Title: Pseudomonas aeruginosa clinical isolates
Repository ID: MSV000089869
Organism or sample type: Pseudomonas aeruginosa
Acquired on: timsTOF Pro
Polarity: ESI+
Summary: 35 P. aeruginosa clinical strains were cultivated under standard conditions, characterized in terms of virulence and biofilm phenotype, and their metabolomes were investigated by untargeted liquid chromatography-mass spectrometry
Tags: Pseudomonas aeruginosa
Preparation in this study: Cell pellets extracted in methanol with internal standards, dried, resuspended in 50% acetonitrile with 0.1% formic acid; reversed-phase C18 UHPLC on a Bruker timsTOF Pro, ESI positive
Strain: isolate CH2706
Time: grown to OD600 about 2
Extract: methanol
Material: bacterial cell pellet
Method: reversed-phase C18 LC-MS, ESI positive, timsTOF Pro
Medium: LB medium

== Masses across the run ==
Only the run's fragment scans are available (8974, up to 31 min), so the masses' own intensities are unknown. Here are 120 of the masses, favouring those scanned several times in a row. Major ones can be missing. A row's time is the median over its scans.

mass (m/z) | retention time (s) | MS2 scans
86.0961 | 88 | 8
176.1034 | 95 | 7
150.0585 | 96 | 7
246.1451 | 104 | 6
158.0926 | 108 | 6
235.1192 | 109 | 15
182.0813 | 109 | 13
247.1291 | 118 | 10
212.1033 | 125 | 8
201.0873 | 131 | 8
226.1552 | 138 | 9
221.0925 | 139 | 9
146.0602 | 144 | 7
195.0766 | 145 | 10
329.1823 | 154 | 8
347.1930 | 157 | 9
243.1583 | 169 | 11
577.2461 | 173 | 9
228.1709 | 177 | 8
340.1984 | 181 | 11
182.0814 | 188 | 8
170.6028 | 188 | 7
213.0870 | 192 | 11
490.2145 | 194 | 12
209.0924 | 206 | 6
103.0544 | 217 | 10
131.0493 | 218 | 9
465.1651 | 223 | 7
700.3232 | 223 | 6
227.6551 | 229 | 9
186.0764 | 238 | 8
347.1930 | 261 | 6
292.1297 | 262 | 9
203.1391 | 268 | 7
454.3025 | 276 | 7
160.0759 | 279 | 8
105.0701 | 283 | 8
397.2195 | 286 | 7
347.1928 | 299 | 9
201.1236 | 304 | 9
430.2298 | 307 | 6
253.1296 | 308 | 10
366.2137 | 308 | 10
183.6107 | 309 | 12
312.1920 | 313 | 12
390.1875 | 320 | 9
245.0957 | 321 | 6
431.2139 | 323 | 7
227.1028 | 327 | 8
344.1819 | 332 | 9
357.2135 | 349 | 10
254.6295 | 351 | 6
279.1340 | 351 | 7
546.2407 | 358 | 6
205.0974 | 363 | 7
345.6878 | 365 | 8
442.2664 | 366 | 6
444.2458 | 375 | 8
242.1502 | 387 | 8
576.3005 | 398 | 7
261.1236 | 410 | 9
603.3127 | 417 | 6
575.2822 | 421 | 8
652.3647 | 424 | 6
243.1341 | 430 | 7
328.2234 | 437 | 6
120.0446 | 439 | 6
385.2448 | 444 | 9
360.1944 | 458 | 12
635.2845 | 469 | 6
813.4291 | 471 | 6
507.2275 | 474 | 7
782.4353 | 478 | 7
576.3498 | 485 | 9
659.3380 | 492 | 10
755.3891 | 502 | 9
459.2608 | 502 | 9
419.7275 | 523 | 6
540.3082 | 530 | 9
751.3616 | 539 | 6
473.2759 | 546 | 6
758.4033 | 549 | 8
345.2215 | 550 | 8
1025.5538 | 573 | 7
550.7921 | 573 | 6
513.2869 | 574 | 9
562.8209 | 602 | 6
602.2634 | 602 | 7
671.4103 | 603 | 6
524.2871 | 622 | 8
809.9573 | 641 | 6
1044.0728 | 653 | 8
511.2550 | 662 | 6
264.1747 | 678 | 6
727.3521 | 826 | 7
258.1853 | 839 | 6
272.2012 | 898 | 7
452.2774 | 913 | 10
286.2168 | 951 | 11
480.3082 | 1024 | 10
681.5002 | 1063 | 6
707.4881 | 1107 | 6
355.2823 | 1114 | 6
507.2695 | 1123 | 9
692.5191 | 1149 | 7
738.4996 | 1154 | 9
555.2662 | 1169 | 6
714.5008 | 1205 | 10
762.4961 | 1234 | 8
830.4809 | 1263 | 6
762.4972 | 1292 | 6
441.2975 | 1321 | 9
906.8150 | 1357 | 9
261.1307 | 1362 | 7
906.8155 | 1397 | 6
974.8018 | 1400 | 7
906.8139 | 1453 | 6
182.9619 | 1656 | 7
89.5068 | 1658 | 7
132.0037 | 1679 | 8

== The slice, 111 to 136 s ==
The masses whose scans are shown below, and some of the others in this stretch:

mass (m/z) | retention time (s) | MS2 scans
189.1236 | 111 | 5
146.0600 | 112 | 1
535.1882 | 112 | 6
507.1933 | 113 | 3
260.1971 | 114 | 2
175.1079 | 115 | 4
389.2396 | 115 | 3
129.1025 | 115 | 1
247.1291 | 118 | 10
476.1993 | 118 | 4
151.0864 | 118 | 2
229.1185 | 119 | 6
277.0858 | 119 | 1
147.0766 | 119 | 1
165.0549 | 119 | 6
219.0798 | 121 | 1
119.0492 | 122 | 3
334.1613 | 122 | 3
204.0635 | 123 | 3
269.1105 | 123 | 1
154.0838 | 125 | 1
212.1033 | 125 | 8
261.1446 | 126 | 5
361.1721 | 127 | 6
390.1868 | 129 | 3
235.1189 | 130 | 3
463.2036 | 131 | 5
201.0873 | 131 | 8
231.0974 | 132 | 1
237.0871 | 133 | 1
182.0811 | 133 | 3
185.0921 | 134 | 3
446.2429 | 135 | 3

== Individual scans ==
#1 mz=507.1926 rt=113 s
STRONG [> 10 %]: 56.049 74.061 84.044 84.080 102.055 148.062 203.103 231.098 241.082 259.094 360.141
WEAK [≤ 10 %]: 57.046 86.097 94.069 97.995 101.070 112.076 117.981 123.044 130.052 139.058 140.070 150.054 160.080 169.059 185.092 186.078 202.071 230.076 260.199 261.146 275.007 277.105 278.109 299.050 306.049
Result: Ion C19H31N4O12+, likely [M+H]+ of C19H30N4O12; structure open. Confidence 0.95.
Annotated peaks: 74.061 C3H8NO+; 84.044 C4H6NO+; 84.080 C5H10N+; 86.097 C5H12N+; 102.055 C4H8NO2+; 112.076 C6H10NO+; 123.044 C7H7O2+; 150.054 C8H8NO2+; 185.092 C8H13N2O3+; 202.071 C8H12NO5+; 203.103 C8H15N2O4+; 231.098 C9H15N2O5+; 241.082 C10H13N2O5+; 261.146 C11H21N2O5+; 360.141 C14H22N3O8+
Chance of each structure for C19H30N4O12 [M+H]+: 11% CC(O)C(N)C(=O)NC(CCC(=O)O)C(=O)NC(CCC(=O)O)C(=O)NC(CCC(=O)O)C(=O)O (in silico); 89% something else

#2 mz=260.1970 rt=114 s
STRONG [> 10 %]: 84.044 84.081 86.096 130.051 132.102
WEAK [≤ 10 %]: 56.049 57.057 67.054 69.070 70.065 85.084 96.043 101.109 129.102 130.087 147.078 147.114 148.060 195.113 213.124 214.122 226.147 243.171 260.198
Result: Ion C12H26N3O3+, likely [M+H]+ of C12H25N3O3; structure open. Confidence 0.95.
Annotated peaks: 56.049 C3H6N+; 84.044 C4H6NO+; 84.081 C5H10N+; 86.096 C5H12N+; 130.051 C5H8NO3+; 132.102 C6H14NO2+; 147.078 C5H11N2O3+; 260.198 precursor
Chance of each structure for C12H25N3O3 [M+H]+: 9% Lysyl-Isoleucine, CCC(C)C(NC(=O)C(N)CCCCN)C(=O)O; 5% isoleucyl-lysine, CCC(C)C(N)C(=O)NC(CCCCN)C(=O)O; 5% H-Lys-Leu-OH, CC(C)CC(NC(=O)C(N)CCCCN)C(=O)O; 3% 6-amino-2-(2-aminohexanoylamino)hexanoic acid, CCCCC(N)C(=O)NC(CCCCN)C(=O)O; 78% something else

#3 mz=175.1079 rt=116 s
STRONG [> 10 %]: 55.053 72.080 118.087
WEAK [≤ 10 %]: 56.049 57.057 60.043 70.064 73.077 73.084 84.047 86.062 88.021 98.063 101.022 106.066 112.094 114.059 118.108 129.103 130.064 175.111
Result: Likely Gly-Val, CC(C)C(NC(=O)CN)C(=O)O or a close isomer (C7H14N2O3, [M+H]+). A better scan would help confirm this. Confidence 0.75.
Annotated peaks: 72.080 C4H10N+; 118.087 C5H12NO2+ loss of C2H3NO; 129.103 C6H13N2O+ loss of CH2O2

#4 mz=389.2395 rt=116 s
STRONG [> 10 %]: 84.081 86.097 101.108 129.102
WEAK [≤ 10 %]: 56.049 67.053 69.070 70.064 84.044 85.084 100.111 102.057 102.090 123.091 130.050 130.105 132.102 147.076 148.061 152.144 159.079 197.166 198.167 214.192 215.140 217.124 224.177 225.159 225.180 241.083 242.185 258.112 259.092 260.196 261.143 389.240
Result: [M+H]+ of C17H32N4O6; a weak lead is Lys-Ile-Glu, CCC(C)C(NC(=O)C(N)CCCCN)C(=O)NC(CCC(=O)O)C(=O)O or something close to it. Confidence 0.51.
Annotated peaks: 56.049 C3H6N+; 84.044 C4H6NO+; 84.081 C5H10N+; 86.097 C5H12N+; 101.108 C5H13N2+; 129.102 C6H13N2O+; 132.102 C6H14NO2+; 148.061 C5H10NO4+; 152.144 C10H18N+; 197.166 C11H21N2O+; 214.192 C11H24N3O+; 389.240 precursor
Chance of each structure for C17H32N4O6 [M+H]+: 29% Lys-Ile-Glu, CCC(C)C(NC(=O)C(N)CCCCN)C(=O)NC(CCC(=O)O)C(=O)O; 9% Lys-Leu-Glu, CC(C)CC(NC(=O)C(N)CCCCN)C(=O)NC(CCC(=O)O)C(=O)O; 62% something else

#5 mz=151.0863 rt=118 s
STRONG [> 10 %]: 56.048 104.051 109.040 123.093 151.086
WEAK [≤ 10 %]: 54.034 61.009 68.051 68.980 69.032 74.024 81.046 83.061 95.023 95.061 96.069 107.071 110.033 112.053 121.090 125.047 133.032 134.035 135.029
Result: The ion is C8H11N2O+. A better scan would help confirm this.

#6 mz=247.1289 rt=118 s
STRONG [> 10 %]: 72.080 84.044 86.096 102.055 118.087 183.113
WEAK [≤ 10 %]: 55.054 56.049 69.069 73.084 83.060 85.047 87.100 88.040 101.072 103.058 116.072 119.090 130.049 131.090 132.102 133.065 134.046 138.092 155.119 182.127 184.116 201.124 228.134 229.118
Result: [M+H]+ of C10H18N2O5; a weak lead is H-glu-val-oh, CC(C)C(NC(=O)C(N)CCC(=O)O)C(=O)O or something close to it. Confidence 0.51. Class: Carboxylic acids and derivatives.
Annotated peaks: 56.049 C3H6N+; 69.069 C5H9+; 72.080 C4H10N+; 84.044 C4H6NO+; 86.096 C5H12N+; 102.055 C4H8NO2+; 118.087 C5H12NO2+; 138.092 C8H12NO+; 183.113 C9H15N2O2+ loss of CH2O2 + H2O
Chance of each structure for C10H18N2O5 [M+H]+: 42% H-glu-val-oh, CC(C)C(NC(=O)C(N)CCC(=O)O)C(=O)O; 5% gamma-glutamylvaline, CC(C)C(NC(=O)CCC(N)C(=O)O)C(=O)O; 53% something else

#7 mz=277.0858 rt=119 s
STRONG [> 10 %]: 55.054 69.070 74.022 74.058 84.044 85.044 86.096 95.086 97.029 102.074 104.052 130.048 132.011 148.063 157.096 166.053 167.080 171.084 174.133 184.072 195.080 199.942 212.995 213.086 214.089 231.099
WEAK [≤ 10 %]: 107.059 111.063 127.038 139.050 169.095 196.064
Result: Ion C10H17N2O5S+, likely [M+H]+ of C10H16N2O5S; structure open.

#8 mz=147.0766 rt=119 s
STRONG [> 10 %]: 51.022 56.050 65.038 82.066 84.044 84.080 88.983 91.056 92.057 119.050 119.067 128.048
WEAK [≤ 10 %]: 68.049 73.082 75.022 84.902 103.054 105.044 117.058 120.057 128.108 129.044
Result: Ion C5H11N2O3+, likely [M+H]+ of C5H10N2O3; structure open.

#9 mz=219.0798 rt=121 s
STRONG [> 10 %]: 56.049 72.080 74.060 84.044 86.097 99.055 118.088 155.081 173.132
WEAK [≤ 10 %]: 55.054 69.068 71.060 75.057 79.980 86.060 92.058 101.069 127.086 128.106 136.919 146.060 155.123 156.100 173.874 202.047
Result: Best ion formula, uncertain: C8H15N2O3S+. Confidence 0.58.
Annotated peaks: 55.054 C4H7+; 56.049 C3H6N+; 71.060 C3H7N2+; 72.080 C4H10N+; 74.060 C3H8NO+; 84.044 C4H6NO+; 86.060 C4H8NO+; 86.097 C5H12N+; 99.055 C4H7N2O+; 127.086 C6H11N2O+ loss of C2H4O2S

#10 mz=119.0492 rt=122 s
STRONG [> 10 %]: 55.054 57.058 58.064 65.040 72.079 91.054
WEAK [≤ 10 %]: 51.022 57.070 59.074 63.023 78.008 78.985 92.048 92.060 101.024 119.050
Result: The ion is C8H7O+. A better scan would help confirm this. Confidence 0.98.
Annotated peaks: 65.040 C5H5+ loss of C3H2O; 91.054 C7H7+ loss of CO; 119.050 precursor
Chance of each structure: 10% Benzofuran, c1ccc2occc2c1 as [M+H]+; 7% Phenylacetic acid, O=C(O)Cc1ccccc1 as [M+H-H2O]+; 5% 1H-2-benzofuran-2-ium, C1=[O+]Cc2ccccc21 as [M]+; 78% something else

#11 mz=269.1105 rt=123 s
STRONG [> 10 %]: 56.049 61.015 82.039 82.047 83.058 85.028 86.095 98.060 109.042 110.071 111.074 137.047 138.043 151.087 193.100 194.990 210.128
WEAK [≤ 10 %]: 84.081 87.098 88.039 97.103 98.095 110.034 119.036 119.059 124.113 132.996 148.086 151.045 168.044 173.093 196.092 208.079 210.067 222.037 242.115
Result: Ion C10H18N2NaO5+, likely [M+Na]+ of C10H18N2O5; structure open. Another ion of the same compound would help confirm this. Confidence 0.92.
Annotated peaks: 56.049 C3H6N+; 83.058 C2H8N2Na+; 84.081 C5H10N+; 85.028 C4H5O2+; 88.039 C3H6NO2+; 98.060 C5H8NO+; 119.059 C5H8N2Na+; 124.113 C8H14N+; 137.047 C7H7NO2+•; 138.043 C6H6N2O2+•; 151.087 C8H11N2O+; 173.093 C7H13N2O3+ loss of C3H5NaO2

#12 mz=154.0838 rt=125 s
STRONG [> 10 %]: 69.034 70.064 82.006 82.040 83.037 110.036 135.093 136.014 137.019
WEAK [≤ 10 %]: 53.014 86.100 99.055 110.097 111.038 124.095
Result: Best ion formula, uncertain: C6H13NNaO2+. Another ion of the same compound would help confirm this. Much of the strong signal is not assigned to this ion.

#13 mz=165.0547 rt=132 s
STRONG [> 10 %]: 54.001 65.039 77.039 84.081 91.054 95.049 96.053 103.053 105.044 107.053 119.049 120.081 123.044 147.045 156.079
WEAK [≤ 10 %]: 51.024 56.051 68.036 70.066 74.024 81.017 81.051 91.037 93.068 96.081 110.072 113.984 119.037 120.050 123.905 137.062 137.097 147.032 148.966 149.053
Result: Neutral losses: H2O to 147.045, C2H2O to 123.044, CH2O2 to 119.049, C2H2O3 to 91.054. Low-mass fragments fit 123.044 C7H7O2+, 105.044 C6H5N2+, 77.039 C6H5+.

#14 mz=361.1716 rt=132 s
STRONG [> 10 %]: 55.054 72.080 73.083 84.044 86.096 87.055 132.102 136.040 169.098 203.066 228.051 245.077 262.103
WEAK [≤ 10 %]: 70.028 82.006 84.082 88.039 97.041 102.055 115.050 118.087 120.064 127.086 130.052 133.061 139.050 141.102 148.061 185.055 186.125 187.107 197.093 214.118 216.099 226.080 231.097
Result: [M+H]+ of C14H24N4O7; a weak lead is Val-Asn-Glu, CC(C)C(N)C(=O)NC(CC(N)=O)C(=O)NC(CCC(=O)O)C(=O)O or something close to it. Confidence 0.52.
Annotated peaks: 55.054 C4H7+; 70.028 C3H4NO+; 72.080 C4H10N+; 84.044 C4H6NO+; 86.096 C5H12N+; 87.055 C3H7N2O+; 102.055 C4H8NO2+; 127.086 C6H11N2O+; 132.102 C6H14NO2+; 136.040 C7H6NO2+; 139.050 C6H7N2O2+; 141.102 C7H13N2O+; 148.061 C5H10NO4+; 169.098 C8H13N2O2+; 187.107 C8H15N2O3+; 197.093 C9H13N2O3+; 203.066 C7H11N2O5+; 214.118 C9H16N3O3+; 216.099 C8H14N3O4+; 228.051 C9H10NO6+; 231.097 C9H15N2O5+; 245.077 C9H13N2O6+; 262.103 C9H16N3O6+ loss of C5H9NO
Chance of each structure for C14H24N4O7 [M+H]+: 42% Val-Asn-Glu, CC(C)C(N)C(=O)NC(CC(N)=O)C(=O)NC(CCC(=O)O)C(=O)O; 58% something else

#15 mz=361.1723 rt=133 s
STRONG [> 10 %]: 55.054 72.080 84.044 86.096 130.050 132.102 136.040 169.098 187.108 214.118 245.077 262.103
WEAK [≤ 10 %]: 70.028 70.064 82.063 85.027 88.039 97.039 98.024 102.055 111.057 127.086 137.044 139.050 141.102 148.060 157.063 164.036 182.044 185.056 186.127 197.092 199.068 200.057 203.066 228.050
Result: [M+H]+ of C14H24N4O7; a weak lead is Val-Asn-Glu, CC(C)C(N)C(=O)NC(CC(N)=O)C(=O)NC(CCC(=O)O)C(=O)O or something close to it. Confidence 0.51.
Annotated peaks: 55.054 C4H7+; 72.080 C4H10N+; 84.044 C4H6NO+; 86.096 C5H12N+; 88.039 C3H6NO2+; 97.039 C4H5N2O+; 102.055 C4H8NO2+; 130.050 C5H8NO3+; 132.102 C6H14NO2+; 136.040 C7H6NO2+; 139.050 C6H7N2O2+; 169.098 C8H13N2O2+; 185.056 C7H9N2O4+; 187.108 C8H15N2O3+; 197.092 C9H13N2O3+; 203.066 C7H11N2O5+; 214.118 C9H16N3O3+; 228.050 C9H10NO6+; 245.077 C9H13N2O6+; 262.103 C9H16N3O6+ loss of C5H9NO
Chance of each structure for C14H24N4O7 [M+H]+: 42% Val-Asn-Glu, CC(C)C(N)C(=O)NC(CC(N)=O)C(=O)NC(CCC(=O)O)C(=O)O; 58% something else

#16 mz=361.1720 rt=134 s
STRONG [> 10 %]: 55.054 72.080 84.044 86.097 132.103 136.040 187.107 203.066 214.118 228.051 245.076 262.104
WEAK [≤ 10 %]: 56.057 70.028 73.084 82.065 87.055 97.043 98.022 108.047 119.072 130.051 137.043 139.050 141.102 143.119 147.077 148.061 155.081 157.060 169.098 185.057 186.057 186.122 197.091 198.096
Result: [M+H]+ of C14H24N4O7; a weak lead is Val-Asn-Glu, CC(C)C(N)C(=O)NC(CC(N)=O)C(=O)NC(CCC(=O)O)C(=O)O or something close to it. Confidence 0.52.
Annotated peaks: 55.054 C4H7+; 72.080 C4H10N+; 84.044 C4H6NO+; 86.097 C5H12N+; 87.055 C3H7N2O+; 130.051 C5H8NO3+; 132.103 C6H14NO2+; 136.040 C7H6NO2+; 139.050 C6H7N2O2+; 148.061 C5H10NO4+; 157.060 C6H9N2O3+; 169.098 C8H13N2O2+; 187.107 C8H15N2O3+; 203.066 C7H11N2O5+; 214.118 C9H16N3O3+; 228.051 C9H10NO6+; 245.076 C9H13N2O6+; 262.104 C9H16N3O6+ loss of C5H9NO
Chance of each structure for C14H24N4O7 [M+H]+: 42% Val-Asn-Glu, CC(C)C(N)C(=O)NC(CC(N)=O)C(=O)NC(CCC(=O)O)C(=O)O; 58% something else

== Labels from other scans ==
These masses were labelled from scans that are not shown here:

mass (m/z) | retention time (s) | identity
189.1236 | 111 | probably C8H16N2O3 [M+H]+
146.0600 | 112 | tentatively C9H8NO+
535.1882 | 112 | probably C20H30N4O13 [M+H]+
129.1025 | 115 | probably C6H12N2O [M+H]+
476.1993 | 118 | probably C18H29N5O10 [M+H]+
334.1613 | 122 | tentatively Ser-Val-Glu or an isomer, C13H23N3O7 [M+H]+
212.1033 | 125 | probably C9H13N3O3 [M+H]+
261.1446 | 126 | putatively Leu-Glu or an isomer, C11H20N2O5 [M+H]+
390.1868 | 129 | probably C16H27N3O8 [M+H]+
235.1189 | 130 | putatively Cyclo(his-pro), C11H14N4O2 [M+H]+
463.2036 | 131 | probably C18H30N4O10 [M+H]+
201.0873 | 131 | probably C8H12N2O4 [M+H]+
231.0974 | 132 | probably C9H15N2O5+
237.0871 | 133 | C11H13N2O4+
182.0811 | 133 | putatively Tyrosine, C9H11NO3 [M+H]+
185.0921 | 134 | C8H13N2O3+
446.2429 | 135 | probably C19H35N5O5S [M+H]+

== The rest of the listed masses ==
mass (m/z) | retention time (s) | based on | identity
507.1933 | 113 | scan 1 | probably C19H30N4O12 [M+H]+
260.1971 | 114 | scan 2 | probably C12H25N3O3 [M+H]+
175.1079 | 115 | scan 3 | likely Gly-Val or an isomer, C7H14N2O3 [M+H]+
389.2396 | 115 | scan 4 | tentatively Lys-Ile-Glu or an isomer, C17H32N4O6 [M+H]+
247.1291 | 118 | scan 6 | tentatively H-glu-val-oh or an isomer, C10H18N2O5 [M+H]+
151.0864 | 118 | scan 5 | probably C8H11N2O+
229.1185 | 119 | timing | probably [M+H-H2O]+ of the molecule that gives 247.1291 (tentatively H-glu-val-oh or an isomer)
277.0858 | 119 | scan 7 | probably C10H16N2O5S [M+H]+
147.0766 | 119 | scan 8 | probably C5H10N2O3 [M+H]+
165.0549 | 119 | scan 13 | unlabelled
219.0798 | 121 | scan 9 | tentatively C8H15N2O3S+
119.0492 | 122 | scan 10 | probably C8H7O+
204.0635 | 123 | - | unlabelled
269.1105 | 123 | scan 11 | probably C10H18N2O5 [M+Na]+
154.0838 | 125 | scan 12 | tentatively C6H13NNaO2+ (the spectrum may be mixed)
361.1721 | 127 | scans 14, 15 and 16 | tentatively Val-Asn-Glu or an isomer, C14H24N4O7 [M+H]+

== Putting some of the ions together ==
- At 118 s, 2 masses probably come from one molecule, tentatively H-glu-val-oh or an isomer (C10H18N2O5): 247.1291 [M+H]+ and 229.1185 [M+H-H2O]+.